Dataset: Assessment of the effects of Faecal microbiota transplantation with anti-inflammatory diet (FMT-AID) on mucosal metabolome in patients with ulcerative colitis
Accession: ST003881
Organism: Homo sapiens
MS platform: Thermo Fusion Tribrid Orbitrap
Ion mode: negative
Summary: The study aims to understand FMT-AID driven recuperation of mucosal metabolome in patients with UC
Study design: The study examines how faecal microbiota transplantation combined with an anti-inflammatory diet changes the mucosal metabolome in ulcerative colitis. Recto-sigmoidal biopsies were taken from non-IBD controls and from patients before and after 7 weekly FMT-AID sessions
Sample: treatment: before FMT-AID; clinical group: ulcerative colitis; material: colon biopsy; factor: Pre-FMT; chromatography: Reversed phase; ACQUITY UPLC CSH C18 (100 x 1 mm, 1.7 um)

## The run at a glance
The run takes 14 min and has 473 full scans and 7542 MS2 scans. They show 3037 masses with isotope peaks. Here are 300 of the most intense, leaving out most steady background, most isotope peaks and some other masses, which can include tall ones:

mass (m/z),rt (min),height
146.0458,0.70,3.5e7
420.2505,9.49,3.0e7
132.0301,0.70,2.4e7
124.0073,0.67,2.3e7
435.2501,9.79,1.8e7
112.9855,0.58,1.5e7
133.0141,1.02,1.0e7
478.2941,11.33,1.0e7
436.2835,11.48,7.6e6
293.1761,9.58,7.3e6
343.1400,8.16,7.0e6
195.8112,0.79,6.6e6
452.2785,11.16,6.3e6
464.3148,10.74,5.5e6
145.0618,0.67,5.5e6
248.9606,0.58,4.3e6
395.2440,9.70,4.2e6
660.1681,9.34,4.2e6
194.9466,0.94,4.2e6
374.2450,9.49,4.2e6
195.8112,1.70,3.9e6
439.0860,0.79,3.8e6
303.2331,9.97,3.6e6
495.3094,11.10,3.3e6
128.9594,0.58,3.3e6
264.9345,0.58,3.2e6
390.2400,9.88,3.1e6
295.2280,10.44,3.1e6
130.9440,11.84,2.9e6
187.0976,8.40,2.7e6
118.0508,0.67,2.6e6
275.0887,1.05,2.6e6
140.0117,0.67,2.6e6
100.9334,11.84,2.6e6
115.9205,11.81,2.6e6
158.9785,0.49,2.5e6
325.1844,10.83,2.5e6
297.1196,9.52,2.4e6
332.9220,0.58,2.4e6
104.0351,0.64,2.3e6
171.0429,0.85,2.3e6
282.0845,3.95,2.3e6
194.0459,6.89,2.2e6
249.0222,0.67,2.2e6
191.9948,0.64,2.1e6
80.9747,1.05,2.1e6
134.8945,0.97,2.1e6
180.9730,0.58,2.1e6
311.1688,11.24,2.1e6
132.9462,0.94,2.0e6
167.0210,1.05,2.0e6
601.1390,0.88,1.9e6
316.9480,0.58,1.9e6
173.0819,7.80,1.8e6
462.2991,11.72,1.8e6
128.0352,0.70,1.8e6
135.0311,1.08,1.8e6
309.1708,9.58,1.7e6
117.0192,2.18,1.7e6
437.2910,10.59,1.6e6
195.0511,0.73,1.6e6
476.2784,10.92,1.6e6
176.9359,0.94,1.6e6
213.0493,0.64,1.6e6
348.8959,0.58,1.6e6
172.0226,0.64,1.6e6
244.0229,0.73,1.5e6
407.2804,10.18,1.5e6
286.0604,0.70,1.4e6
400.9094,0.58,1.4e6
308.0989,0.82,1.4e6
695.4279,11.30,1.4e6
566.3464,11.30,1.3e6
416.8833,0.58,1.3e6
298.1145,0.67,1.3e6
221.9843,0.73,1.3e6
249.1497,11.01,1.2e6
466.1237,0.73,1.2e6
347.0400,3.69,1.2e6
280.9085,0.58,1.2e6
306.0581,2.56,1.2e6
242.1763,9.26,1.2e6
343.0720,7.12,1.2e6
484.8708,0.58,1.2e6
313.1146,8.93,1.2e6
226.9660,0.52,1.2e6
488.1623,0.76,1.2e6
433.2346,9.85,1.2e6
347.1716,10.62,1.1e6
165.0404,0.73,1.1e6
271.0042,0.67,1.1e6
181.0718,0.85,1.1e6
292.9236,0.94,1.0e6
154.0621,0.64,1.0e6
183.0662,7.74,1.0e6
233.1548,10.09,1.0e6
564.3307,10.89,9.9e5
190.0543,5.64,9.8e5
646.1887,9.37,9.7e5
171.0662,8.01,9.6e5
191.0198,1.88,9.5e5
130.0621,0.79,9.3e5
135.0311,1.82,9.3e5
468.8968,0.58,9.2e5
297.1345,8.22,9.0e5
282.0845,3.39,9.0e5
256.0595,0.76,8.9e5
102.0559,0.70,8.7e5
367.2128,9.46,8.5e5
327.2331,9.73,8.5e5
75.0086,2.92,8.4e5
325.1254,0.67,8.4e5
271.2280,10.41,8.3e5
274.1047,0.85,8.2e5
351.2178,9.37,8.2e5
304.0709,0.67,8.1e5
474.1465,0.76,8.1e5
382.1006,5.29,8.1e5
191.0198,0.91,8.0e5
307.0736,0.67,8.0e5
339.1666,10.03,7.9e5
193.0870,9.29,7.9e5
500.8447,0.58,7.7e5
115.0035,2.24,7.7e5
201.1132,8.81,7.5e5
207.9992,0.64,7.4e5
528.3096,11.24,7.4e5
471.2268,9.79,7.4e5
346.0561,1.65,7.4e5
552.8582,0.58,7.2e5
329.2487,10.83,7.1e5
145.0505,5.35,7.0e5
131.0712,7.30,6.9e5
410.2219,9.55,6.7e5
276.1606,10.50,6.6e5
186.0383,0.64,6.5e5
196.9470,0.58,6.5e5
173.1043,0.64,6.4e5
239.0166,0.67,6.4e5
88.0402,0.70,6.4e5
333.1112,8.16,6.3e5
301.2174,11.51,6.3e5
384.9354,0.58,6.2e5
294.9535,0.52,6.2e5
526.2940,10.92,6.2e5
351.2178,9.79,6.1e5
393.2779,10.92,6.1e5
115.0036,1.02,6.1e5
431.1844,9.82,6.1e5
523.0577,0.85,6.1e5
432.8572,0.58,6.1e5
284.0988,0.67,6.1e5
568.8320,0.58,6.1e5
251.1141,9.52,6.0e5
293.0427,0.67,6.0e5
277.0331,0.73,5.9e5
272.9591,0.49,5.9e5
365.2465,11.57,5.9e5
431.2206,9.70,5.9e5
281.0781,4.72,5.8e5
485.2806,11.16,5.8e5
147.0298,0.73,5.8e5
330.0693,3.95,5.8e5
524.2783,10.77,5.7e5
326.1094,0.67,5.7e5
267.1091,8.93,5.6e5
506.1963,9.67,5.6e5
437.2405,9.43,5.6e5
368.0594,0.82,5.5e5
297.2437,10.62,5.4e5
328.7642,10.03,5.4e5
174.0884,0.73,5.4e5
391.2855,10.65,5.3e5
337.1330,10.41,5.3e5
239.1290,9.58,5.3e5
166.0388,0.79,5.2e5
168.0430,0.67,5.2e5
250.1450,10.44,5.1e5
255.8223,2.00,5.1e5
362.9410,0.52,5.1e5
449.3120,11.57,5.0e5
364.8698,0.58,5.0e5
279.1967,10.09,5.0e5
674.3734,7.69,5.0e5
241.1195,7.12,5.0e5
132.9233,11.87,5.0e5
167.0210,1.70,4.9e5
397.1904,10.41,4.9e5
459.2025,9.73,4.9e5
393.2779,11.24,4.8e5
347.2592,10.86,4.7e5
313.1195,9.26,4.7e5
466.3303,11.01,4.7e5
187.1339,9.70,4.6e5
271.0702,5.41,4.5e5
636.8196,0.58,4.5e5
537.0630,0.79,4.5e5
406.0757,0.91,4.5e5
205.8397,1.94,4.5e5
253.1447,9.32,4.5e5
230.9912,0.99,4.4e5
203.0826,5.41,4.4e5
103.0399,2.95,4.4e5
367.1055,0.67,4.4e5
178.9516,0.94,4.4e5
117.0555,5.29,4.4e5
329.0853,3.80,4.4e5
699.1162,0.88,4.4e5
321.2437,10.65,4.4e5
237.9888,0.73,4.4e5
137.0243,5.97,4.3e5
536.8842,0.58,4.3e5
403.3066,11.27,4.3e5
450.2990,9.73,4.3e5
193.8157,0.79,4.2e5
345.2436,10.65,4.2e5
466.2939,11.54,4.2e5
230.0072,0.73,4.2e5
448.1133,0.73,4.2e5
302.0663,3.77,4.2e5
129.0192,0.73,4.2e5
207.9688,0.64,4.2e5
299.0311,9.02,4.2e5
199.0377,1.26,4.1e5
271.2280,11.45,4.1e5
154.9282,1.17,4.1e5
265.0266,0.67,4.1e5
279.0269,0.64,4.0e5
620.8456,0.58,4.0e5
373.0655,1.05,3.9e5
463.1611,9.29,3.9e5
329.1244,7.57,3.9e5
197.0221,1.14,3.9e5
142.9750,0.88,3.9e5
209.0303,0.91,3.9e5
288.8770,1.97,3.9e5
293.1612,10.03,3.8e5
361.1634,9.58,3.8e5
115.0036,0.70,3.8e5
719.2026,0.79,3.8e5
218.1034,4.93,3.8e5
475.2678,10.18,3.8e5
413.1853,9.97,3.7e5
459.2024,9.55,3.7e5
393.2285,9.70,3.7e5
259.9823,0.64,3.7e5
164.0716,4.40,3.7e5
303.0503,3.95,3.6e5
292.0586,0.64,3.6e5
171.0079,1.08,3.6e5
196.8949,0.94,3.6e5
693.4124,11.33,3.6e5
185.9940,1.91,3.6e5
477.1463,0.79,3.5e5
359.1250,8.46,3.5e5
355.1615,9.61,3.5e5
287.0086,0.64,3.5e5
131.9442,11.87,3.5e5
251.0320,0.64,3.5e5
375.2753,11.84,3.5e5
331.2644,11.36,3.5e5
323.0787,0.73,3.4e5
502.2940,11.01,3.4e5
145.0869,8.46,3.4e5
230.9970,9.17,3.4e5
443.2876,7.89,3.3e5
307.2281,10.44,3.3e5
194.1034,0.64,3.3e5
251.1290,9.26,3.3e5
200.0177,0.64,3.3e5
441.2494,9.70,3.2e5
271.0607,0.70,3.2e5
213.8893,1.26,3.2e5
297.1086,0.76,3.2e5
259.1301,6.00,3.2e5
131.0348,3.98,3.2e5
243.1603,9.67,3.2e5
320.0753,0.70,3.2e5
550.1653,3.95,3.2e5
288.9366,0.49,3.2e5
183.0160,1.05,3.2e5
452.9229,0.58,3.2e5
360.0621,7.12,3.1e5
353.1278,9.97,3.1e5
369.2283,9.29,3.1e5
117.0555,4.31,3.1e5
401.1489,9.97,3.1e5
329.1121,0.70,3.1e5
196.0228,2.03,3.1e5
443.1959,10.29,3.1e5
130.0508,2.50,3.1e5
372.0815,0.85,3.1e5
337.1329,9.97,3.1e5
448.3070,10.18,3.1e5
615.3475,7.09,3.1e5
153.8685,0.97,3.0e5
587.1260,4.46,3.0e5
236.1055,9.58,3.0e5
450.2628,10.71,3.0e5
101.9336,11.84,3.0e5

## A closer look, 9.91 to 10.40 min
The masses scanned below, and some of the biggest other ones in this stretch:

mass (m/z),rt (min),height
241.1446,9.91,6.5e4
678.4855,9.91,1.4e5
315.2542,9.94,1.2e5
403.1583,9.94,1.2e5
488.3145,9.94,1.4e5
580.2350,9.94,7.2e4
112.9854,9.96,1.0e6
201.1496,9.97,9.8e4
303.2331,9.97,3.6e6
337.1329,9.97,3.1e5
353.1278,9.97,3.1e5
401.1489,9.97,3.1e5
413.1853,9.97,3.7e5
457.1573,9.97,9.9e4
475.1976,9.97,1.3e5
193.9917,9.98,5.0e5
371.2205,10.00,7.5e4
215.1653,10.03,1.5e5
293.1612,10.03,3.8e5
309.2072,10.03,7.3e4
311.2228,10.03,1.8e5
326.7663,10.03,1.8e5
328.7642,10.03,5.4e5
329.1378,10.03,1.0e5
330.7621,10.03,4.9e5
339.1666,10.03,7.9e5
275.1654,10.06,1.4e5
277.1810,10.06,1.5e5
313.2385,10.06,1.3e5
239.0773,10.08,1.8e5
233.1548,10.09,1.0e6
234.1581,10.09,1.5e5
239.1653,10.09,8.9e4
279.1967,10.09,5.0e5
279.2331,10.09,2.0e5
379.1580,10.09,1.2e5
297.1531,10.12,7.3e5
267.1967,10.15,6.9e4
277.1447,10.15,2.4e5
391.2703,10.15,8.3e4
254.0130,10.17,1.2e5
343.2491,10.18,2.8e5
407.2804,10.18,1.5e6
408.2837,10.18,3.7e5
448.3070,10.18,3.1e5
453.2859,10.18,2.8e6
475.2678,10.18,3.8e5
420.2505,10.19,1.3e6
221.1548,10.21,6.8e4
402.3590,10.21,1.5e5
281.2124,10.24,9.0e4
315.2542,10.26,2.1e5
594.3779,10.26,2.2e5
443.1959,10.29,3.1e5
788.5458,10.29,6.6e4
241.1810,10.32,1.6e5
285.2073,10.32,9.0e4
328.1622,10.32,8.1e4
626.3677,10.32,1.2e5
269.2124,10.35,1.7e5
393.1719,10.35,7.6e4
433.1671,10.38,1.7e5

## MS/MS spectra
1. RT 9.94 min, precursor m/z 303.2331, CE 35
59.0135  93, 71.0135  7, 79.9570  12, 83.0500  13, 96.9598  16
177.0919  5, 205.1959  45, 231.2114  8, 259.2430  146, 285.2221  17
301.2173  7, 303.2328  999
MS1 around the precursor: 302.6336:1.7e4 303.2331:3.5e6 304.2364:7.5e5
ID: [M-H]- of FA 20:4, C20H32O2; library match, given at the level the spectrum supports. Class: fatty acid.
Peak formulas, by exact mass: 59.0135 = C2H3O2-; 71.0135 = C3H3O2-; 83.0500 = C5H7O-; 177.0919 = C11H13O2-; 205.1959 = C15H25-; 231.2114 = C17H27-; 259.2430 = C19H31-; 285.2221 = C20H29O-; 303.2328 = C20H31O2- precursor

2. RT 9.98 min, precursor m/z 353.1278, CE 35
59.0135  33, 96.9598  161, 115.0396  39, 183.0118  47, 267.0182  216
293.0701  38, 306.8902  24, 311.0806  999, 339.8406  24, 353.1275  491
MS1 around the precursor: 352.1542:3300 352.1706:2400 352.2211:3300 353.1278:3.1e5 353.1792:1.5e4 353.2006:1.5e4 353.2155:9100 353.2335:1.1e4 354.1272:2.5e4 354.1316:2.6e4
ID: Ranked ion formulas (unconfirmed): C14H25O8S- 0.49. Mass differences fit C3H6 to 311.0806.

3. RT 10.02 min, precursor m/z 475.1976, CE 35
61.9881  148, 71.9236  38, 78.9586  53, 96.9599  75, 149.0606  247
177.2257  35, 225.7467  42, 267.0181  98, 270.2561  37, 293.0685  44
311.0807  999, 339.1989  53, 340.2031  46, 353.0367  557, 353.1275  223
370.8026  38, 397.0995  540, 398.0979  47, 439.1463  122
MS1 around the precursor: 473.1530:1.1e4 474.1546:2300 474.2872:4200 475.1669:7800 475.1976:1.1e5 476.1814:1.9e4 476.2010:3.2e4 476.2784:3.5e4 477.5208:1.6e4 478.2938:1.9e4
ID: Tentative composition C25H31O9-. A better scan would help confirm this. Much of the strong signal is not assigned to this ion.

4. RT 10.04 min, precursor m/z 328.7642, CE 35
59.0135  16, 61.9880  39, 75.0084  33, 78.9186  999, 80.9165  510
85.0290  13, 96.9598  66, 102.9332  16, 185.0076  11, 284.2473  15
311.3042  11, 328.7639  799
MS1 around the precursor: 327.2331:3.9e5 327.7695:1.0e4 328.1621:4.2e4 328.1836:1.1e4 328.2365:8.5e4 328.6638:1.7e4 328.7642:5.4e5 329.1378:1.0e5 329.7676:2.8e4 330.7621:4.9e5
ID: Likely inorganic or metal-containing ion. Confidence 0.80.

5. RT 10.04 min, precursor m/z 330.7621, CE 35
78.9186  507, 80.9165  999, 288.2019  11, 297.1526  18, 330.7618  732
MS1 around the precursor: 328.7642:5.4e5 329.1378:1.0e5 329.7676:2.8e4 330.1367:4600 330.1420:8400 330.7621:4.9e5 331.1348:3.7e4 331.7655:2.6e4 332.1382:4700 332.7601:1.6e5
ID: Likely inorganic or metal-containing ion. Confidence 0.65.

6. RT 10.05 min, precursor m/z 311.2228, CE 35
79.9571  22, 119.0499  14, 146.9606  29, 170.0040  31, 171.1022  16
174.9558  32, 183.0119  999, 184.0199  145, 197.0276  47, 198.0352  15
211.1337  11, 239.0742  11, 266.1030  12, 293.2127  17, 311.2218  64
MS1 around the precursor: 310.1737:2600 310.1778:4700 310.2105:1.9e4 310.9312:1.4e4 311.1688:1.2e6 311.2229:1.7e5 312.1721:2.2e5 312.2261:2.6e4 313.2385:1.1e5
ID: Ion formula C18H31O4-; adduct and structure open. The spectrum may be mixed.

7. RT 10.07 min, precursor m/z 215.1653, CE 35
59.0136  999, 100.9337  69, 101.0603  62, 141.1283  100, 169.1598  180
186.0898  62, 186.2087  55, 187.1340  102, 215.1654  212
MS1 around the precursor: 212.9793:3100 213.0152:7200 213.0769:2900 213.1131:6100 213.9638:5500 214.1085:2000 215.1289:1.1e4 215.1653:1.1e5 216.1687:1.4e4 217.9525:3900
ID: Ion formula C12H23O3-; adduct and structure open. Confidence 1.00.
Peak formulas, by exact mass: 59.0136 = C2H3O2-; 101.0603 = C5H9O2-; 141.1283 = C9H17O-; 169.1598 = C11H21O-; 187.1340 = C10H19O3-; 215.1654 = C12H23O3- precursor

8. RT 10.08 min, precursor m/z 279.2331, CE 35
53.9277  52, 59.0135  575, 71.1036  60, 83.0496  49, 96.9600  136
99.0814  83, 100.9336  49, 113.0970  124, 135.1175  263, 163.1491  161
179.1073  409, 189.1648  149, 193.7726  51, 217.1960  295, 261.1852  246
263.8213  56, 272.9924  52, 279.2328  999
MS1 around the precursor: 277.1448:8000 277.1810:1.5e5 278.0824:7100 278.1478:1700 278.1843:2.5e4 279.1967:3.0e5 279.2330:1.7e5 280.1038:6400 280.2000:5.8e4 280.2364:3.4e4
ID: C18H31O2-; most likely C18H32O2 as [M-H]-. No structure assigned. Confidence 0.97. Likely class: Fatty Acyls.
Peak formulas, by exact mass: 59.0135 = C2H3O2-; 83.0496 = C5H7O-; 99.0814 = C6H11O-; 113.0970 = C7H13O-; 135.1175 = C10H15-; 163.1491 = C12H19-; 179.1073 = C11H15O2-; 189.1648 = C14H21-; 217.1960 = C16H25-; 279.2328 = C18H31O2- precursor

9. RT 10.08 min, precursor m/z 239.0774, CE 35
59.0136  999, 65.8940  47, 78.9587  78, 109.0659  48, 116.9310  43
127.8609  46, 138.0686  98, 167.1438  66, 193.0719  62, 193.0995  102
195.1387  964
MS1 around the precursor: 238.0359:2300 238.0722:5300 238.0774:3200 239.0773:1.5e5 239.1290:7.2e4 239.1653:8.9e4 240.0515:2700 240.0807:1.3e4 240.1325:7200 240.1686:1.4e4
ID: Ion formula C8H15O8-; adduct and structure open. Much of the strong signal is not assigned to this ion. The spectrum may be mixed.

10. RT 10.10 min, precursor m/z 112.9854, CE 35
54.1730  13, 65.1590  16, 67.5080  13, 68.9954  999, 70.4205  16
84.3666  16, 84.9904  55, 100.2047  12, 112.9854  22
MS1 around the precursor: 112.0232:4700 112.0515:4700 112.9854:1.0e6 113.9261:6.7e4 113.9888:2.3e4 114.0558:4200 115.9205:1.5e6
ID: Likely Trifluoroacetic acid, O=C(O)C(F)(F)F (C2HF3O2, [M-H]-). Confidence 0.81. Likely class: Carboxylic acids and derivatives.
Candidates for C2HF3O2 [M-H]-, with the chance of each: Trifluoroacetic acid, O=C(O)C(F)(F)F (0.81); other (0.19)
Peak formulas, by exact mass: 68.9954 = CF3-; 84.9904 = CF3O-; 112.9854 = C2F3O2- precursor

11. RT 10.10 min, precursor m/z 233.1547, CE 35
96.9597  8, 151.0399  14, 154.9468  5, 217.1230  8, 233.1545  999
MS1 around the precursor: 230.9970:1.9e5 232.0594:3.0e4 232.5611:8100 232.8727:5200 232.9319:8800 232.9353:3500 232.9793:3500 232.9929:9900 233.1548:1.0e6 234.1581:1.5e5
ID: Ion formula C15H21O2-; adduct and structure open.

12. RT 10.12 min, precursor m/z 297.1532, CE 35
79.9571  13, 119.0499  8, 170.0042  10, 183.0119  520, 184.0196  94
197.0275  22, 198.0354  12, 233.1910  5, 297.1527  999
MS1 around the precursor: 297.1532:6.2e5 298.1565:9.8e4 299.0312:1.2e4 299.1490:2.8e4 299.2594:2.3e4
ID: C16H25O3S-; most likely C16H26O3S as [M-H]-. No structure assigned. Confidence 1.00. Likely class: Benzene and substituted derivatives.
Candidates for C16H26O3S [M-H]-, with the chance of each: 4-decan-3-ylbenzenesulfonic acid, CCCCCCCC(CC)c1ccc(S(=O)(=O)O)cc1 (0.19); 4-decan-2-ylbenzenesulfonic acid, CCCCCCCCC(C)c1ccc(S(=O)(=O)O)cc1 (0.07); 4-decylbenzenesulfonic acid, CCCCCCCCCCc1ccc(S(=O)(=O)O)cc1 (0.05); 4-decan-5-ylbenzenesulfonic acid, CCCCCC(CCCC)c1ccc(S(=O)(=O)O)cc1 (0.04); C10-LAS, CCCCCCC(CCC)c1ccc(S(=O)(=O)O)cc1 (0.04); other (0.61)
Peak formulas, by exact mass: 183.0119 = C8H7O3S-; 184.0196 = C8H8O3S-•; 197.0275 = C9H9O3S-; 297.1527 = C16H25O3S- precursor

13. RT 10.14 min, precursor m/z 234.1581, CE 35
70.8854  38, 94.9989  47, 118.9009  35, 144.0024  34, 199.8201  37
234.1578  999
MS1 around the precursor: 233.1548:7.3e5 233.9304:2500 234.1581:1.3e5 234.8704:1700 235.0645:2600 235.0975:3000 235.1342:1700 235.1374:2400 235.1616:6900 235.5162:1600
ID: Ion formula C15H21O2-; adduct and structure open. What was isolated is the M+1 isotope of that ion.

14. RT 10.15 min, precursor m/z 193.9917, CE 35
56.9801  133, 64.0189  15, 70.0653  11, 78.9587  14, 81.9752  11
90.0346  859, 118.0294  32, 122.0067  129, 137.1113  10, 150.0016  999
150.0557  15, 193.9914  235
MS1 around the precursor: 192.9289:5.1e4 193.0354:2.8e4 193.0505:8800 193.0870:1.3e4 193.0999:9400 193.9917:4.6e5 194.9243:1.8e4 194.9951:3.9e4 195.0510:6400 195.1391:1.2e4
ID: C8H4NO3S-; most likely C8H5NO3S as [M-H]-. No structure assigned. Confidence 0.98.
Peak formulas, by exact mass: 56.9801 = C2HS-; 90.0346 = C6H4N-; 122.0067 = C6H4NS-; 150.0016 = C7H4NOS-; 193.9914 = C8H4NO3S- precursor

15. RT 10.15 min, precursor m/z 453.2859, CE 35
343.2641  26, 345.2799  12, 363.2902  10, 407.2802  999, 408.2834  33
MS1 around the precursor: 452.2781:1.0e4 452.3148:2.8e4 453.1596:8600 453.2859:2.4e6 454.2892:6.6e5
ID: Ion formula C25H41O7-; adduct and structure open. Confidence 0.99. Likely class: Steroids and steroid derivatives.
Peak formulas, by exact mass: 407.2802 = C24H39O5-

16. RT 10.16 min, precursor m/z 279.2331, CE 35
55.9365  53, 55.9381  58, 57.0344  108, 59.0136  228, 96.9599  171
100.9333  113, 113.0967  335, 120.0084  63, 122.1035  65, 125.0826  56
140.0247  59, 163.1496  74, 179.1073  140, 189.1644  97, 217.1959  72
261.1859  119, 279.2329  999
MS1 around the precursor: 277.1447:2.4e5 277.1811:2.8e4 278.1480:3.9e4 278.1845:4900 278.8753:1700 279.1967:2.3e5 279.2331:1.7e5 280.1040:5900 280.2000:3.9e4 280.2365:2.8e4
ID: C18H31O2-; most likely C18H32O2 as [M-H]-. No structure assigned. Confidence 0.91. Likely class: Fatty Acyls.
Peak formulas, by exact mass: 57.0344 = C3H5O-; 59.0136 = C2H3O2-; 113.0967 = C7H13O-; 163.1496 = C12H19-; 179.1073 = C11H15O2-; 189.1644 = C14H21-; 217.1959 = C16H25-; 279.2329 = C18H31O2- precursor

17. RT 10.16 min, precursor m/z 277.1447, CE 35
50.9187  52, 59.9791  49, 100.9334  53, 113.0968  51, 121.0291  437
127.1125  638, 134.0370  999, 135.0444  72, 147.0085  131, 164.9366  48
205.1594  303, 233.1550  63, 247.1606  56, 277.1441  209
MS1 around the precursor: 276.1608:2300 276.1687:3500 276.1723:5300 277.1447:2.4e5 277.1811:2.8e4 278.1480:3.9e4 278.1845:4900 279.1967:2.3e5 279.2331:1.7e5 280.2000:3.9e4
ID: C16H21O4-; most likely C16H22O4 as [M-H]-. No structure assigned. Confidence 0.98. Likely class: Benzene and substituted derivatives.
Peak formulas, by exact mass: 113.0968 = C7H13O-; 121.0291 = C7H5O2-; 127.1125 = C8H15O-; 134.0370 = C8H6O2-•; 135.0444 = C8H7O2-; 205.1594 = C14H21O-; 233.1550 = C15H21O2-; 277.1441 = C16H21O4- precursor

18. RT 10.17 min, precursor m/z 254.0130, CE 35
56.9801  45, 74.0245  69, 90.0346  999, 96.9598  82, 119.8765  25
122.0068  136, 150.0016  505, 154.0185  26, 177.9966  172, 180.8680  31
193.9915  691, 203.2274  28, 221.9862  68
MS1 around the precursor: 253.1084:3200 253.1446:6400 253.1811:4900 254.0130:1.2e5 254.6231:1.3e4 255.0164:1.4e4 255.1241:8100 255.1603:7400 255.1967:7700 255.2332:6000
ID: Ion formula C10H8NO5S-; adduct and structure open. Confidence 0.99.
Peak formulas, by exact mass: 56.9801 = C2HS-; 74.0245 = C2H4NO2-; 90.0346 = C6H4N-; 96.9598 = HO4S-; 122.0068 = C6H4NS-; 150.0016 = C7H4NOS-

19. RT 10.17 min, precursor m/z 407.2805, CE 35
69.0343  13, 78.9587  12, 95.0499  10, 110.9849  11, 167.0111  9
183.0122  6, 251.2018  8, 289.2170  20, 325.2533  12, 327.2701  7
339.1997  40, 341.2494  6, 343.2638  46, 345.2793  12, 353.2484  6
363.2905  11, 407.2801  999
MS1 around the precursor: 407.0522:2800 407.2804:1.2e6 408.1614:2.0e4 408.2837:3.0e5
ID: Elutes with scan 15, and the two masses fit one molecule, C24H40O5, as [M+HCOO]- there and [M-H]- here. cholic acid, CC(CCC(=O)O)C1CCC2C3C(O)CC4CC(O)CCC4(C)C3CC(O)C12C or a close isomer (C24H40O5, [M-H]-). Confidence 1.00. Likely class: Steroids and steroid derivatives.
Candidates for C24H40O5 [M-H]-, with the chance of each: cholic acid, CC(CCC(=O)O)C1CCC2C3C(O)CC4CC(O)CCC4(C)C3CC(O)C12C (0.36); 3alpha,11beta,12beta-Trihydroxy-5beta-cholan-24-oic Acid, CC(CCC(=O)O)C1CCC2C3CCC4CC(O)CCC4(C)C3C(O)C(O)C12C (0.14); 1,3,12-Trihydroxycholan-24-oic acid, CC(CCC(=O)O)C1CCC2C3CCC4CC(O)CC(O)C4(C)C3CC(O)C12C (0.06); avicholic acid, CC(CCC(=O)O)C1C(O)CC2C3C(O)CC4CC(O)CCC4(C)C3CCC21C (0.06); other (0.38)
Peak formulas, by exact mass: 69.0343 = C4H5O-; 95.0499 = C6H7O-; 251.2018 = C16H27O2-; 289.2170 = C19H29O2-; 325.2533 = C23H33O-; 343.2638 = C23H35O2-; 345.2793 = C23H37O2-; 353.2484 = C24H33O2-; 363.2905 = C23H39O3-; 407.2801 = C24H39O5- precursor

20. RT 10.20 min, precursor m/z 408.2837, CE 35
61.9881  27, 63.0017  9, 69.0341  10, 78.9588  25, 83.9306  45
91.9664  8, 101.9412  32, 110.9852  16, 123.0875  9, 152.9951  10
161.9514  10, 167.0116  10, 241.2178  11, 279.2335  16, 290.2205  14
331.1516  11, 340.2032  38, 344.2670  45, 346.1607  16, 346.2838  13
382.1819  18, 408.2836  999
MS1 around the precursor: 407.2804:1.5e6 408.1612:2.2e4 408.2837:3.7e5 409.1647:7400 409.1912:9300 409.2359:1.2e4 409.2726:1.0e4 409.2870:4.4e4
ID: Ion formula C24H39O5-; adduct and structure open. What was isolated is the M+1 isotope of that ion.

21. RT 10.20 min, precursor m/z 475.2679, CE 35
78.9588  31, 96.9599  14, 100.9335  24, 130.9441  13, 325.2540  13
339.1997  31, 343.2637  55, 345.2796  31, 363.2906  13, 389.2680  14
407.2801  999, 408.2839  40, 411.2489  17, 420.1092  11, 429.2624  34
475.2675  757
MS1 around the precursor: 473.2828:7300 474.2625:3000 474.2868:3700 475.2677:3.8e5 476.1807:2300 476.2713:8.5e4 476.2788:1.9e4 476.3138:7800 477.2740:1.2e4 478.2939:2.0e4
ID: Comes out with scan 19, and together they fit one molecule, C24H40O5, as [M-H]- there and [M-H+HCOONa]- here. That would make the ion C25H40NaO7-.
Peak formulas, by exact mass: 343.2637 = C23H35O2-; 407.2801 = C24H39O5-; 475.2675 = C25H40NaO7- precursor

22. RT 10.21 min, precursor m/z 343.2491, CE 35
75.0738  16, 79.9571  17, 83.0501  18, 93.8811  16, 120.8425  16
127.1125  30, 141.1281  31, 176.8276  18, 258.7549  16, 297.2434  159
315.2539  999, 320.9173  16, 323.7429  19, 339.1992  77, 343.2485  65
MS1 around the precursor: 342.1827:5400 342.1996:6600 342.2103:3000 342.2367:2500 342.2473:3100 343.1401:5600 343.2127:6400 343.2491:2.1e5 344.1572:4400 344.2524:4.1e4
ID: Ion formula C19H35O5-; adduct and structure open. Confidence 1.00. Likely class: Fatty Acyls.
Peak formulas, by exact mass: 297.2434 = C18H33O3-; 315.2539 = C18H35O4-; 343.2485 = C19H35O5- precursor

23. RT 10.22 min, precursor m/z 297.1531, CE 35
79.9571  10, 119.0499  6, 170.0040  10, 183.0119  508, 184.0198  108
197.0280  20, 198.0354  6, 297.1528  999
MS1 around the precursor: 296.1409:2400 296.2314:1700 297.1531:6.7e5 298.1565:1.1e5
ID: C16H25O3S-; most likely C16H26O3S as [M-H]-. No structure assigned. Confidence 1.00. Likely class: Benzene and substituted derivatives.
Candidates for C16H26O3S [M-H]-, with the chance of each: 4-decan-3-ylbenzenesulfonic acid, CCCCCCCC(CC)c1ccc(S(=O)(=O)O)cc1 (0.19); 4-decan-2-ylbenzenesulfonic acid, CCCCCCCCC(C)c1ccc(S(=O)(=O)O)cc1 (0.07); 4-decylbenzenesulfonic acid, CCCCCCCCCCc1ccc(S(=O)(=O)O)cc1 (0.05); 4-decan-5-ylbenzenesulfonic acid, CCCCCC(CCCC)c1ccc(S(=O)(=O)O)cc1 (0.04); C10-LAS, CCCCCCC(CCC)c1ccc(S(=O)(=O)O)cc1 (0.04); other (0.61)
Peak formulas, by exact mass: 183.0119 = C8H7O3S-; 184.0198 = C8H8O3S-•; 297.1528 = C16H25O3S- precursor

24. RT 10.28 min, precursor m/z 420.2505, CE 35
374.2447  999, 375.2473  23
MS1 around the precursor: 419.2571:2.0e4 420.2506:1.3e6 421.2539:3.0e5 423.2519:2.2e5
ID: Ion formula C22H34N3O5-; adduct and structure open. Confidence 0.98. Likely class: Benzene and substituted derivatives.
Peak formulas, by exact mass: 374.2447 = C21H32N3O3-

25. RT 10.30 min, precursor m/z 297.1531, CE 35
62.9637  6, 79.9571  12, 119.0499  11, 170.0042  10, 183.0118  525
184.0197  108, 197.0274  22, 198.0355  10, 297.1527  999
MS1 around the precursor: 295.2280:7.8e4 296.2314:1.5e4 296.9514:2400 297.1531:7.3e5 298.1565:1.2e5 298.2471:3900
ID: Ion formula C16H25O3S-; adduct and structure open. Confidence 1.00. Likely class: Benzene and substituted derivatives.
Peak formulas, by exact mass: 183.0118 = C8H7O3S-; 184.0197 = C8H8O3S-•; 197.0274 = C9H9O3S-; 297.1527 = C16H25O3S- precursor

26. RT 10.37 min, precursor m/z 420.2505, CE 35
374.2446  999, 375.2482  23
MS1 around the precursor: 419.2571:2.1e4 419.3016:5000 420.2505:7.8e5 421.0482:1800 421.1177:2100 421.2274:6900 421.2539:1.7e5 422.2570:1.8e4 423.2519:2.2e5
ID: Ion formula C22H34N3O5-; adduct and structure open. Confidence 0.98. Likely class: Benzene and substituted derivatives.
Peak formulas, by exact mass: 374.2446 = C21H32N3O3-

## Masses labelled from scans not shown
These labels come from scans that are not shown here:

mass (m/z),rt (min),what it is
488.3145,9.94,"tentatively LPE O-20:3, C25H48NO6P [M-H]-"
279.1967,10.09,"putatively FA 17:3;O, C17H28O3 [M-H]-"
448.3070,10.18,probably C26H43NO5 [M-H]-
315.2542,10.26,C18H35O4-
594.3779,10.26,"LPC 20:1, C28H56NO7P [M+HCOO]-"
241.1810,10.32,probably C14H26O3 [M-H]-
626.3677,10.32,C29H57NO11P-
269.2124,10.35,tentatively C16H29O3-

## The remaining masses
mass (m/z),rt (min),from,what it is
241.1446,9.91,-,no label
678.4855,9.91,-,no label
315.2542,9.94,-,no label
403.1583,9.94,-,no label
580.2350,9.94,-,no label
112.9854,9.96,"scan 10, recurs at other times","likely Trifluoroacetic acid, C2HF3O2 [M-H]-, usually a lab contaminant (perhaps background, or a peak's tail)"
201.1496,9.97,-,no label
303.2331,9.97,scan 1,"putatively FA 20:4, C20H32O2 [M-H]-"
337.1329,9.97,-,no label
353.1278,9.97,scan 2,no label
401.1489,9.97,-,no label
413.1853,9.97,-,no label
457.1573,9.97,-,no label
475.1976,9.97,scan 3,tentatively C25H31O9- (the spectrum may be mixed)
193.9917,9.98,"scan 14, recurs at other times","probably C8H5NO3S [M-H]- (perhaps background, or a peak's tail)"
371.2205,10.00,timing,probably [M-H+HCOONa]- of the molecule that gives 303.2331 (putatively FA 20:4)
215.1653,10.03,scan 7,C12H23O3-
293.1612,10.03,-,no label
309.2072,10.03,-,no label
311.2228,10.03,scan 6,probably C18H31O4- (the spectrum may be mixed)
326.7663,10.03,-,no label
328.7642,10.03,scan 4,probably an inorganic or metal-containing ion
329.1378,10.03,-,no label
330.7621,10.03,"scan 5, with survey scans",probably an isotope peak of 328.7642
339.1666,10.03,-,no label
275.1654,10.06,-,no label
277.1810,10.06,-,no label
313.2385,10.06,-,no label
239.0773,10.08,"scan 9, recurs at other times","probably C8H15O8- (the spectrum may be mixed) (perhaps background, or a peak's tail)"
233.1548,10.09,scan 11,probably C15H21O2-
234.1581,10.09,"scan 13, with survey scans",probably an isotope peak of 233.1548
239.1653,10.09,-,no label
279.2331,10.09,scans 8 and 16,probably C18H32O2 [M-H]-
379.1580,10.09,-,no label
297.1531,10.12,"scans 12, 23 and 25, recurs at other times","probably C16H26O3S [M-H]- (perhaps background, or a peak's tail)"
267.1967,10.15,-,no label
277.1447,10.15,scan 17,probably C16H22O4 [M-H]-
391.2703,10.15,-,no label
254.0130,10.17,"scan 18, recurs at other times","C10H8NO5S- (perhaps background, or a peak's tail)"
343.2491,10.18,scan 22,C19H35O5-
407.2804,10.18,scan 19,"cholic acid or an isomer, C24H40O5 [M-H]-"
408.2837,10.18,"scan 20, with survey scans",probably an isotope peak of 407.2804
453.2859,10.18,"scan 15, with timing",probably [M+HCOO]- of the molecule that gives 407.2804 (cholic acid or an isomer)
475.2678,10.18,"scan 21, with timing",probably [M-H+HCOONa]- of the molecule that gives 407.2804 (cholic acid or an isomer)
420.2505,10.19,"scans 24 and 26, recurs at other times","C22H34N3O5- (perhaps background, or a peak's tail)"
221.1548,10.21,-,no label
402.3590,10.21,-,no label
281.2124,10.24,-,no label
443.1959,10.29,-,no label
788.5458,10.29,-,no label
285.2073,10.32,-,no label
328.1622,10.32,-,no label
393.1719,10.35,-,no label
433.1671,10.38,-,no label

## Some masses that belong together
- At 9.97 min, 2 masses probably come from one molecule, putatively FA 20:4 (C20H32O2): 303.2331 [M-H]- and 371.2205 [M-H+HCOONa]-.
- At 10.18 min, 3 masses probably come from one molecule, cholic acid or an isomer (C24H40O5): 407.2804 [M-H]-, 453.2859 [M+HCOO]- and 475.2678 [M-H+HCOONa]-.